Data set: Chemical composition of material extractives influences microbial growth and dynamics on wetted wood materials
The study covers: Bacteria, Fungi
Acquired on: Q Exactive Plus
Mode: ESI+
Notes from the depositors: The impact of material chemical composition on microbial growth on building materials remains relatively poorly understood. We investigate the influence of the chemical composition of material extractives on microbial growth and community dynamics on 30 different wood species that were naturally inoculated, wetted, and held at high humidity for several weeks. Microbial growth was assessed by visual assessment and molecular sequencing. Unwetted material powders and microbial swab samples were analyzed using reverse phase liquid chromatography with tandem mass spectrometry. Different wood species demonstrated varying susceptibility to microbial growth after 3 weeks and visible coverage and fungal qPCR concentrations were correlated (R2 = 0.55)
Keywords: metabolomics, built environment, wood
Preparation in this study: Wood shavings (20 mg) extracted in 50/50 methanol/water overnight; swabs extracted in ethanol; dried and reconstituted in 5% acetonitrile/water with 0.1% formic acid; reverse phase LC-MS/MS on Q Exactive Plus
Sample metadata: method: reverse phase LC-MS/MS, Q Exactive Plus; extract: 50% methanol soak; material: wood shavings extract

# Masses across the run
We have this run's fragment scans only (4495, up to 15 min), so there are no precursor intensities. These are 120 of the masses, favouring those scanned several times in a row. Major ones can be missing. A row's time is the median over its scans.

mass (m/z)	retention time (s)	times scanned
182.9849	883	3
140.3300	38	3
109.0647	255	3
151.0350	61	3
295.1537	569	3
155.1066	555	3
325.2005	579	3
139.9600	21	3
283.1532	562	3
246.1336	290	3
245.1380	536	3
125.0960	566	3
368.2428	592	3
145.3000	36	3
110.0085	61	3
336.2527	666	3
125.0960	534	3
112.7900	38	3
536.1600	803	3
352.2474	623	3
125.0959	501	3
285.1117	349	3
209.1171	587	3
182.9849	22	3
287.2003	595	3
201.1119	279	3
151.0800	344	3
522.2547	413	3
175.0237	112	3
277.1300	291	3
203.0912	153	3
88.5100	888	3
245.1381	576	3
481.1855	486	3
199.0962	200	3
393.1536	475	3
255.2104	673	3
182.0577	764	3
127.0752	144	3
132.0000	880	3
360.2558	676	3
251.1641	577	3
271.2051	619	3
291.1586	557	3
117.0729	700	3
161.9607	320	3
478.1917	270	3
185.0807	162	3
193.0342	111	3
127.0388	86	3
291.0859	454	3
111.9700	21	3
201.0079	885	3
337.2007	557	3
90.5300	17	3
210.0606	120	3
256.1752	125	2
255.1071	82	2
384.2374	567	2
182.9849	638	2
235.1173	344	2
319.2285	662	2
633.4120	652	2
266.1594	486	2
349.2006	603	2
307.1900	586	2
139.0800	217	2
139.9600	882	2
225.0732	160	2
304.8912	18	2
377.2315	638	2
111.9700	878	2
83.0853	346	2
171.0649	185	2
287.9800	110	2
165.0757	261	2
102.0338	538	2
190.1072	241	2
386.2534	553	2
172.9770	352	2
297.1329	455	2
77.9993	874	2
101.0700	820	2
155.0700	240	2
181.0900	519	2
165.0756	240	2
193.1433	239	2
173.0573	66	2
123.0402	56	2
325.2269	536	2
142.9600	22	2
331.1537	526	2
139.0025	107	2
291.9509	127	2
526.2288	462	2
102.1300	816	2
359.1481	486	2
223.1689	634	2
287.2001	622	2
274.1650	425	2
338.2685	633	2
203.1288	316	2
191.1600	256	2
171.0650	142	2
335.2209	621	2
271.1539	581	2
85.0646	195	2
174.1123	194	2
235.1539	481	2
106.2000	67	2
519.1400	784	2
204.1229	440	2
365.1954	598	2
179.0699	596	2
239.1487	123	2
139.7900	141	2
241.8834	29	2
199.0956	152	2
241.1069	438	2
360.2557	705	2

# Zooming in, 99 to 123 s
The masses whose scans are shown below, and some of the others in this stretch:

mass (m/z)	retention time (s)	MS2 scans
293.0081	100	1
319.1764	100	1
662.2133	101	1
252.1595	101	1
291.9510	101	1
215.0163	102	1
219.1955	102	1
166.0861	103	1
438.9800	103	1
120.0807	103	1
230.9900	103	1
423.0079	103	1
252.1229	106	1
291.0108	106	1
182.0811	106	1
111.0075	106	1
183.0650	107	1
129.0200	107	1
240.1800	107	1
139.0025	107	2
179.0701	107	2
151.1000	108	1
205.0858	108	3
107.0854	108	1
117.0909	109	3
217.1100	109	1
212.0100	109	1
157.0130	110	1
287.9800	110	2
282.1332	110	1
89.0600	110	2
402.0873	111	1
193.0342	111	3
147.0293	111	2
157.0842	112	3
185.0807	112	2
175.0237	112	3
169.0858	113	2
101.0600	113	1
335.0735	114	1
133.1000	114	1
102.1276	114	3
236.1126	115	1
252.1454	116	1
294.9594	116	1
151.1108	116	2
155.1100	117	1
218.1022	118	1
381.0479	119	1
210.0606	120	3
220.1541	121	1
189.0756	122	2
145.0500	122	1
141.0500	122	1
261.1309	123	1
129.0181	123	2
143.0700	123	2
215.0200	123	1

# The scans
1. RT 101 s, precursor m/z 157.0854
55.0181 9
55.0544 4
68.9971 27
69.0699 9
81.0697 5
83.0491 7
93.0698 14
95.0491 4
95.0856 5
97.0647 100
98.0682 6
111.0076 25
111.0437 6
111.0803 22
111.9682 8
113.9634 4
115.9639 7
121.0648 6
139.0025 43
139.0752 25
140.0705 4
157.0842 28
Ion C8H13O3+, likely [M+H]+ of C8H12O3; structure open.
Peak formulas, by exact mass: m/z 55.0181 C3H3O+; m/z 55.0544 C4H7+; m/z 68.9971 C3HO2+; m/z 69.0699 C5H9+; m/z 81.0697 C6H9+; m/z 83.0491 C5H7O+; m/z 93.0698 C7H9+; m/z 95.0491 C6H7O+; m/z 95.0856 C7H11+; m/z 97.0647 C6H9O+; m/z 111.0437 C6H7O2+; m/z 111.0803 C7H11O+; m/z 121.0648 C8H9O+; m/z 139.0752 C8H11O2+; m/z 157.0842 C8H13O3+ (precursor)

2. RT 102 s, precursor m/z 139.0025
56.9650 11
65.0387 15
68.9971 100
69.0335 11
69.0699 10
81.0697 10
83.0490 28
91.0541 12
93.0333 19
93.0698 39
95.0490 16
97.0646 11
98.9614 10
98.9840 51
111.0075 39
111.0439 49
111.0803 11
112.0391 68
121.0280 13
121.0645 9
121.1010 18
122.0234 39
Ion formula C6H3O4+; adduct and structure open. Much of the strong signal is not assigned to this ion.

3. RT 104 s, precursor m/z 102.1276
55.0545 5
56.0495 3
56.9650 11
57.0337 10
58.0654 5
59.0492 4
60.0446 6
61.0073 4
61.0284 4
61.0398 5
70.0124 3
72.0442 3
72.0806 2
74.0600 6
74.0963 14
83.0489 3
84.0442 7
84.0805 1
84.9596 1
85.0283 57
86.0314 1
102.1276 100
Tentative composition C6H16N+.

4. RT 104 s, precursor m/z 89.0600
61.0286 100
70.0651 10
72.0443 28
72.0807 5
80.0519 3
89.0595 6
Ion formula C4H9O2+; adduct and structure open. May be an in-source fragment.
Peak formulas, by exact mass: m/z 61.0286 C2H5O2+; m/z 89.0595 C4H9O2+ (precursor)

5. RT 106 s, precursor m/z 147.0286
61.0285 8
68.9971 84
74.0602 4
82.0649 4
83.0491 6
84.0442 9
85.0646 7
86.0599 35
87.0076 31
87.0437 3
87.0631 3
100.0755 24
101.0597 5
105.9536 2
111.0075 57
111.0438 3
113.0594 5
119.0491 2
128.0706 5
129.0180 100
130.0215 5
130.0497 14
Ion formula C5H7O5+; adduct and structure open. May be an in-source fragment.
Peak formulas, by exact mass: m/z 61.0285 C2H5O2+; m/z 68.9971 C3HO2+; m/z 87.0076 C3H3O3+; m/z 111.0075 C5H3O3+; m/z 129.0180 C5H5O4+

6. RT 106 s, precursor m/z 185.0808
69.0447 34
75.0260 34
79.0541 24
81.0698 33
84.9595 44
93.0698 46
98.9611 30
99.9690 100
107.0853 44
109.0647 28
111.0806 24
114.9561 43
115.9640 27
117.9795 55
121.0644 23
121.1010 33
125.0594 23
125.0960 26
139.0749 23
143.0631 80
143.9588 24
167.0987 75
Ion formula C9H13O4+; adduct and structure open. This ion alone may not settle the call. Much of the strong signal is not assigned to this ion.

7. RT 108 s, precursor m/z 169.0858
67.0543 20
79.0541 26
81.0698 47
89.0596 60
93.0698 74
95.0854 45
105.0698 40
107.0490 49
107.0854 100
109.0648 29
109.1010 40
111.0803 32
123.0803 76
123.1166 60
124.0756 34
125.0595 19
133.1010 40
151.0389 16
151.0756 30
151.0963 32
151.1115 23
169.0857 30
Ion C9H13O3+, likely [M+H]+ of C9H12O3; structure open.
Peak formulas, by exact mass: m/z 67.0543 C5H7+; m/z 79.0541 C6H7+; m/z 81.0698 C6H9+; m/z 89.0596 C4H9O2+; m/z 93.0698 C7H9+; m/z 95.0854 C7H11+; m/z 105.0698 C8H9+; m/z 107.0490 C7H7O+; m/z 107.0854 C8H11+; m/z 109.0648 C7H9O+; m/z 111.0803 C7H11O+; m/z 123.0803 C8H11O+; m/z 125.0595 C7H9O2+; m/z 151.0756 C9H11O2+; m/z 169.0857 C9H13O3+ (precursor)

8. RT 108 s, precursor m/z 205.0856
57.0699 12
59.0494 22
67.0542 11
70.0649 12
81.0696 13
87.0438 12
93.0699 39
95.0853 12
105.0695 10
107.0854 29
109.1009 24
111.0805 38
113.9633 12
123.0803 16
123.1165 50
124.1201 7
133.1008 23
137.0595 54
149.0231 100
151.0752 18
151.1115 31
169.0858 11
Mass differences fit C4H8 to 149.0231. By mass alone: 133.1008 C10H13+, 123.0803 C8H11O+, 111.0805 C7H11O+, 107.0854 C8H11+, 105.0695 C8H9+, 95.0853 C7H11+, 93.0699 C7H9+, 87.0438 C4H7O2+, 81.0696 C6H9+, 70.0649 C4H8N+, 67.0542 C5H7+, 59.0494 C3H7O+, 57.0699 C4H9+. Formula: undetermined. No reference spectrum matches.

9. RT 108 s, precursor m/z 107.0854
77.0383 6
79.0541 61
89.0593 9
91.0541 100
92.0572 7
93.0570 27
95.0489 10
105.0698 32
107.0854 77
Ion formula C8H11+; adduct and structure open.
Chance of each structure for C8H12O [M+H-H2O]+: 2,5-dimethylcyclohexa-2,4-dien-1-ol, CC1=CC=C(C)C(O)C1 7%; 1,5-dimethylcyclohexa-2,4-dien-1-ol, CC1=CC=CC(C)(O)C1 6%; 1,4-dimethylcyclohexa-2,4-dien-1-ol, CC1=CCC(C)(O)C=C1 5%; not listed 82%
Peak formulas, by exact mass: m/z 77.0383 C6H5+; m/z 79.0541 C6H7+; m/z 91.0541 C7H7+; m/z 107.0854 C8H11+ (precursor)

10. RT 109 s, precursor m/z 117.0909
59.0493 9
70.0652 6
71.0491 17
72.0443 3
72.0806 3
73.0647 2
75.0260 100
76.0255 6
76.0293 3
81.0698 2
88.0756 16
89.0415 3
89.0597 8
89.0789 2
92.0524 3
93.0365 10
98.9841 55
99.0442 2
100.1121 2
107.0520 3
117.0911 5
Tentative composition C6H13O2+. A better scan would help confirm this. Much of the strong signal is not assigned to this ion.

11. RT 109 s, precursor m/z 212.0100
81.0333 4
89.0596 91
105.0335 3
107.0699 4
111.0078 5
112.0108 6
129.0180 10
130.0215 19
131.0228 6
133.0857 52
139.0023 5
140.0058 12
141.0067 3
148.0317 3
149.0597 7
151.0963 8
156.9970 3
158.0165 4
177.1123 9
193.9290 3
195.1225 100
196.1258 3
Formula: undetermined. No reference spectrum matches.

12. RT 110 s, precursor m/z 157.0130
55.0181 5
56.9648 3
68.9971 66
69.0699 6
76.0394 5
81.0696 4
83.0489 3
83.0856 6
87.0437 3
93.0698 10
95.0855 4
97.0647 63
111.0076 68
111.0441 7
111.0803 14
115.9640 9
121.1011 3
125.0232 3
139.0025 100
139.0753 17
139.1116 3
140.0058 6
Ion formula C6H5O5+; adduct and structure open. May be an in-source fragment.
Peak formulas, by exact mass: m/z 55.0181 C3H3O+; m/z 68.9971 C3HO2+; m/z 111.0076 C5H3O3+

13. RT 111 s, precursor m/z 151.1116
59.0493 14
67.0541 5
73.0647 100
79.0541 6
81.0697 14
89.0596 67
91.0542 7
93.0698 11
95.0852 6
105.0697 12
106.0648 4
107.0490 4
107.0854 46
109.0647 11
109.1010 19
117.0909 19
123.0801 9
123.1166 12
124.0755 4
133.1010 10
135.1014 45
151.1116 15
Ion formula C10H15O+; adduct and structure open.
Peak formulas, by exact mass: m/z 59.0493 C3H7O+; m/z 67.0541 C5H7+; m/z 73.0647 C4H9O+; m/z 79.0541 C6H7+; m/z 81.0697 C6H9+; m/z 91.0542 C7H7+; m/z 93.0698 C7H9+; m/z 95.0852 C7H11+; m/z 105.0697 C8H9+; m/z 107.0490 C7H7O+; m/z 107.0854 C8H11+; m/z 109.0647 C7H9O+; m/z 109.1010 C8H13+; m/z 123.0801 C8H11O+; m/z 123.1166 C9H15+; m/z 133.1010 C10H13+; m/z 151.1116 C10H15O+ (precursor)

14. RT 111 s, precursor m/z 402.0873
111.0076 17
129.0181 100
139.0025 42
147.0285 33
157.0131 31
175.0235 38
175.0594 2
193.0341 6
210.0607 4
Ion formula C12H20NO14+; adduct and structure open. Class: Carboxylic acids and derivatives.
Peak formulas, by exact mass: m/z 111.0076 C5H3O3+; m/z 129.0181 C5H5O4+; m/z 147.0285 C5H7O5+; m/z 157.0131 C6H5O5+; m/z 175.0235 C6H7O6+; m/z 193.0341 C6H9O7+; m/z 210.0607 C6H12NO7+

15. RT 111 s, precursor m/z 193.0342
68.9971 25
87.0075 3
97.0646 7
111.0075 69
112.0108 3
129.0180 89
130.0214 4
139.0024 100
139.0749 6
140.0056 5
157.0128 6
[M+H]+, C6H8O7, O=C(O)CC(O)(CC(=O)O)C(=O)O, Citric acid [level 2] A positional isomer or stereoisomer could give the same spectrum.
Peak formulas, by exact mass: m/z 68.9971 C3HO2+; m/z 87.0075 C3H3O3+; m/z 111.0075 C5H3O3+; m/z 129.0180 C5H5O4+; m/z 157.0128 C6H5O5+

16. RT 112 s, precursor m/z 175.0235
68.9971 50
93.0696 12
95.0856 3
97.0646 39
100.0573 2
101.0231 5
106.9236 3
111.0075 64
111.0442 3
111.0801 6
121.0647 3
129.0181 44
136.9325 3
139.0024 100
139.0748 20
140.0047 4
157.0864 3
Elutes with scan 15, and together they fit one molecule, C6H8O7, as [M+H]+ there and [M+H-H2O]+ here. The ion is then C6H7O6+.
Chance of each structure: Citric acid, O=C(O)CC(O)(CC(=O)O)C(=O)O as [M+H-H2O]+ 12%; 3,4-dihydroxyhexa-2,4-dienedioic acid, O=C(O)C=C(O)C(O)=CC(=O)O as [M+H]+ 11%; Aconitic acid, O=C(O)C=C(CC(=O)O)C(=O)O as [M+H]+ 7%; not listed 70%
Peak formulas, by exact mass: m/z 68.9971 C3HO2+; m/z 101.0231 C4H5O3+; m/z 111.0075 C5H3O3+; m/z 129.0181 C5H5O4+

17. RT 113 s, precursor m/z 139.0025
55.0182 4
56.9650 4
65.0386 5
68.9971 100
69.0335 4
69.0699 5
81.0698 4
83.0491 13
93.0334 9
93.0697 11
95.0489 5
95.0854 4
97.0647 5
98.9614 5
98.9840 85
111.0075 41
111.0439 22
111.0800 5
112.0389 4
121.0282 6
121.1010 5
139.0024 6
Ion formula C6H3O4+; adduct and structure open.
Peak formulas, by exact mass: m/z 68.9971 C3HO2+; m/z 111.0075 C5H3O3+; m/z 139.0024 C6H3O4+ (precursor)

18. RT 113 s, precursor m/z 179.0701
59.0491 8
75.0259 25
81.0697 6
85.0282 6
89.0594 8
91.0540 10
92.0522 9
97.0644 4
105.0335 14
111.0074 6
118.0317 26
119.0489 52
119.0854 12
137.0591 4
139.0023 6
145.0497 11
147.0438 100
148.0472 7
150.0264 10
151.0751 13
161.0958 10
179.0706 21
Ion C10H11O3+, likely [M+H]+ of C10H10O3; structure open.
Peak formulas, by exact mass: m/z 59.0491 C3H7O+; m/z 81.0697 C6H9+; m/z 85.0282 C4H5O2+; m/z 91.0540 C7H7+; m/z 105.0335 C7H5O+; m/z 111.0074 C5H3O3+; m/z 119.0489 C8H7O+; m/z 147.0438 C9H7O2+; m/z 151.0751 C9H11O2+; m/z 179.0706 C10H11O3+ (precursor)

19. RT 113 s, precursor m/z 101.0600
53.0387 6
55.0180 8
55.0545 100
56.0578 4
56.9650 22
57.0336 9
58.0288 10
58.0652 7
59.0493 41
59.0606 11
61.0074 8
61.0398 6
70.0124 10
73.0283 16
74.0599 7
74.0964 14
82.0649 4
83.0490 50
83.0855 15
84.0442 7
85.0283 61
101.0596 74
Ion C5H9O2+, likely [M+H]+ of C5H8O2; structure open.
Chance of each structure for C5H8O2 [M+H]+: Acetylacetone, CC(=O)CC(C)=O 35%; 4-Oxopentanal, CC(=O)CCC=O 10%; Glutaraldehyde, O=CCCCC=O 9%; not listed 46%
Peak formulas, by exact mass: m/z 53.0387 C4H5+; m/z 55.0180 C3H3O+; m/z 55.0545 C4H7+; m/z 57.0336 C3H5O+; m/z 59.0493 C3H7O+; m/z 73.0283 C3H5O2+; m/z 83.0490 C5H7O+; m/z 85.0283 C4H5O2+; m/z 101.0596 C5H9O2+ (precursor)

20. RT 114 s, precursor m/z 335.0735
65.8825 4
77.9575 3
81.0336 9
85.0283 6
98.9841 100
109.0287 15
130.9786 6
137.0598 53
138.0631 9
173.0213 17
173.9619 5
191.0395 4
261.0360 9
Ion C9H20O11P+, likely [M+H]+ of C9H19O11P; structure open.
Chance of each structure for C9H19O11P [M+H]+: Glycerylphosphoinositol, O=P(O)(OCC(O)CO)OC1C(O)C(O)C(O)C(O)C1O 21%; O=P(O)(OC(CO)CO)OC1C(O)C(O)C(O)C(O)C1O (in silico) 4%; not listed 75%
Peak formulas, by exact mass: m/z 81.0336 C5H5O+; m/z 85.0283 C4H5O2+; m/z 98.9841 H4O4P+; m/z 109.0287 C6H5O2+; m/z 137.0598 C8H9O2+; m/z 173.0213 C3H10O6P+; m/z 261.0360 C6H14O9P+

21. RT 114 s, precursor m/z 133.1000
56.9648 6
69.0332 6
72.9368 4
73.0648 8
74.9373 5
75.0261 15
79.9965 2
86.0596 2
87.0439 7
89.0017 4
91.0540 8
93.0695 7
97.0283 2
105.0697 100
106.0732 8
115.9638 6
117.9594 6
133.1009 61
Mass differences fit C2H4 to 105.0697. By mass alone: 105.0697 C8H9+, 93.0695 C7H9+, 91.0540 C7H7+. Formula: undetermined. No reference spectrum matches.

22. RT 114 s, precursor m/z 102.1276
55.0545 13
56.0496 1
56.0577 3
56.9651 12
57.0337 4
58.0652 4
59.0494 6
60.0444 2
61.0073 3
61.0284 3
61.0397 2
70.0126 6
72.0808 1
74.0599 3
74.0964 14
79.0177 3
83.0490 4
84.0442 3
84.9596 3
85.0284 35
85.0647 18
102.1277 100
Ion formula C6H16N+; adduct and structure open. A better scan would help confirm this.

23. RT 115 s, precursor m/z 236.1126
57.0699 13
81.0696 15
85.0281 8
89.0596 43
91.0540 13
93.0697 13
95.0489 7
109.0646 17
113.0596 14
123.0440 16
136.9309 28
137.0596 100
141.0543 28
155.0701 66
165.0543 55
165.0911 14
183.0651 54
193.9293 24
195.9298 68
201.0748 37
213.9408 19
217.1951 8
Ion C9H18NO6+, likely [M+NH4]+ of C9H14O6; structure open.
Peak formulas, by exact mass: m/z 57.0699 C4H9+; m/z 81.0696 C6H9+; m/z 85.0281 C4H5O2+; m/z 89.0596 C4H9O2+; m/z 91.0540 C7H7+; m/z 93.0697 C7H9+; m/z 95.0489 C6H7O+; m/z 109.0646 C7H9O+; m/z 113.0596 C6H9O2+; m/z 123.0440 C7H7O2+; m/z 137.0596 C8H9O2+; m/z 141.0543 C7H9O3+; m/z 155.0701 C8H11O3+; m/z 165.0543 C9H9O3+; m/z 183.0651 C9H11O4+; m/z 201.0748 C9H13O5+

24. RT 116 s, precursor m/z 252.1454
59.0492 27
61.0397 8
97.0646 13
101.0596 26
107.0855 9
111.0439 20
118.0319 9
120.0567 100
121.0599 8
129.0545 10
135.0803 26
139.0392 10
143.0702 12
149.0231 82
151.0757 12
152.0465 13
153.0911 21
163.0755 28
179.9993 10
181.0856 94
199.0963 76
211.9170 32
By mass alone: 107.0855 C8H11+, 101.0596 C5H9O2+, 59.0492 C3H7O+. Formula: undetermined. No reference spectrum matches.

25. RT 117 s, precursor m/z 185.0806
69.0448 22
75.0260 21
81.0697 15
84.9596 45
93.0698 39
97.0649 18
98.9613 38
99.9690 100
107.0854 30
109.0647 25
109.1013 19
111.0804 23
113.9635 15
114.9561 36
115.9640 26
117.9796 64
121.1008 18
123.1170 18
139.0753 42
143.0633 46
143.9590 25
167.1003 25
Ion formula C9H13O4+; adduct and structure open. This ion alone may not settle the call. Much of the strong signal is not assigned to this ion.

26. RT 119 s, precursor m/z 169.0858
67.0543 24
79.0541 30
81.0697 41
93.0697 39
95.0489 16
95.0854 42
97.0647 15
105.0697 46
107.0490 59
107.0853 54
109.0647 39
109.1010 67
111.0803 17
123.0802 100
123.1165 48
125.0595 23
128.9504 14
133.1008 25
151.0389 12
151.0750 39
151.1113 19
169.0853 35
Ion formula C9H13O3+; adduct and structure open.
Peak formulas, by exact mass: m/z 67.0543 C5H7+; m/z 79.0541 C6H7+; m/z 81.0697 C6H9+; m/z 93.0697 C7H9+; m/z 95.0489 C6H7O+; m/z 95.0854 C7H11+; m/z 97.0647 C6H9O+; m/z 105.0697 C8H9+; m/z 107.0490 C7H7O+; m/z 107.0853 C8H11+; m/z 109.0647 C7H9O+; m/z 111.0803 C7H11O+; m/z 123.0802 C8H11O+; m/z 125.0595 C7H9O2+; m/z 151.0750 C9H11O2+; m/z 169.0853 C9H13O3+ (precursor)

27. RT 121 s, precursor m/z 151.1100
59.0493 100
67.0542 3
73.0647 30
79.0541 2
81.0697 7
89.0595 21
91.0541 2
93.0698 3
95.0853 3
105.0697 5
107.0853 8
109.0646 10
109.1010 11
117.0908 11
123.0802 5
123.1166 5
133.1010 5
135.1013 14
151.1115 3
Ion formula C10H15O+; adduct and structure open.
Peak formulas, by exact mass: m/z 59.0493 C3H7O+; m/z 73.0647 C4H9O+; m/z 81.0697 C6H9+; m/z 105.0697 C8H9+; m/z 107.0853 C8H11+; m/z 109.0646 C7H9O+; m/z 109.1010 C8H13+; m/z 123.0802 C8H11O+; m/z 123.1166 C9H15+; m/z 133.1010 C10H13+; m/z 151.1115 C10H15O+ (precursor)

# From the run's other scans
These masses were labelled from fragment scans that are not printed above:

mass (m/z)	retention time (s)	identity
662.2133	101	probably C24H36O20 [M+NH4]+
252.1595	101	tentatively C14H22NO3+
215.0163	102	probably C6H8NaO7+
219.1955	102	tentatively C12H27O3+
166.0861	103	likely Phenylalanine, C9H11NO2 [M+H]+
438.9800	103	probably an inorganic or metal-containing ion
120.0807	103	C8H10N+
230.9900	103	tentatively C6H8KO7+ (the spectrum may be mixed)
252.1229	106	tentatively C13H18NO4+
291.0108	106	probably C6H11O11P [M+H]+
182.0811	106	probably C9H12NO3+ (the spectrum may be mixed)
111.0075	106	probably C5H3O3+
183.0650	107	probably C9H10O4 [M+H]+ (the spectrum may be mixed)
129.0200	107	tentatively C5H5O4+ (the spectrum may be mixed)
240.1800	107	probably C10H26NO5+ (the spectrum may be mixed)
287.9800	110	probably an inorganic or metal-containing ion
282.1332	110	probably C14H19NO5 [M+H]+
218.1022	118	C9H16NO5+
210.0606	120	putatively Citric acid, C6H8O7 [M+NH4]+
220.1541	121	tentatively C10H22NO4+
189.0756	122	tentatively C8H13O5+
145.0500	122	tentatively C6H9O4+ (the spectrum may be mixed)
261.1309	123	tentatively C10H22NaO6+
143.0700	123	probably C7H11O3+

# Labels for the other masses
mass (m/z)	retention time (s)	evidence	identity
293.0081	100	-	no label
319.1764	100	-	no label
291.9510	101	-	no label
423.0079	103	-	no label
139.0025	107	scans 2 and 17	probably C6H3O4+ (the spectrum may be mixed)
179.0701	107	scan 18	probably C10H10O3 [M+H]+
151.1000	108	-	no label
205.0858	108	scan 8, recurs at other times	no label (perhaps background, or a peak's tail)
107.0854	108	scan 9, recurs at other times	C8H11+ (perhaps background, or a peak's tail)
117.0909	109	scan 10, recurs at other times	tentatively C6H13O2+ (the spectrum may be mixed) (perhaps background, or a peak's tail)
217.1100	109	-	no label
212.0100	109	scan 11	no label
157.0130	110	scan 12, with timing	probably [M+H-2H2O]+ of the molecule that gives 193.0342 (putatively Citric acid)
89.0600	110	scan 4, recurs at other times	C4H9O2+ (perhaps background, or a peak's tail)
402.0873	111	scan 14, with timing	probably [2M+NH4]+ of the molecule that gives 193.0342 (putatively Citric acid)
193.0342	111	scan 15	putatively Citric acid, C6H8O7 [M+H]+
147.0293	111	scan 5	C5H7O5+
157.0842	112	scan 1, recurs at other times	probably C8H12O3 [M+H]+ (perhaps background, or a peak's tail)
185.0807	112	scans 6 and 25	probably C9H13O4+ (the spectrum may be mixed)
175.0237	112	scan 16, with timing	probably [M+H-H2O]+ of the molecule that gives 193.0342 (putatively Citric acid)
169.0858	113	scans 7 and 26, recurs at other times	probably C9H12O3 [M+H]+ (perhaps background, or a peak's tail)
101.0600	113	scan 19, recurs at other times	probably C5H8O2 [M+H]+ (perhaps background, or a peak's tail)
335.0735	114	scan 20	probably C9H19O11P [M+H]+
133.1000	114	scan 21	no label
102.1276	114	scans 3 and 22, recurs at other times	tentatively C6H16N+ (perhaps background, or a peak's tail)
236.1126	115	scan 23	probably C9H14O6 [M+NH4]+
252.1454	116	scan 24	no label
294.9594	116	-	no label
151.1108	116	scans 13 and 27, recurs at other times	C10H15O+ (perhaps background, or a peak's tail)
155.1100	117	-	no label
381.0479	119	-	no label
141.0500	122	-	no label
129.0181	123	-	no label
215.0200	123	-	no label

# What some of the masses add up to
- At 111 s, 4 masses probably come from one molecule, putatively Citric acid (C6H8O7): 193.0342 [M+H]+, 175.0237 [M+H-H2O]+, 157.0130 [M+H-2H2O]+ and 402.0873 [2M+NH4]+.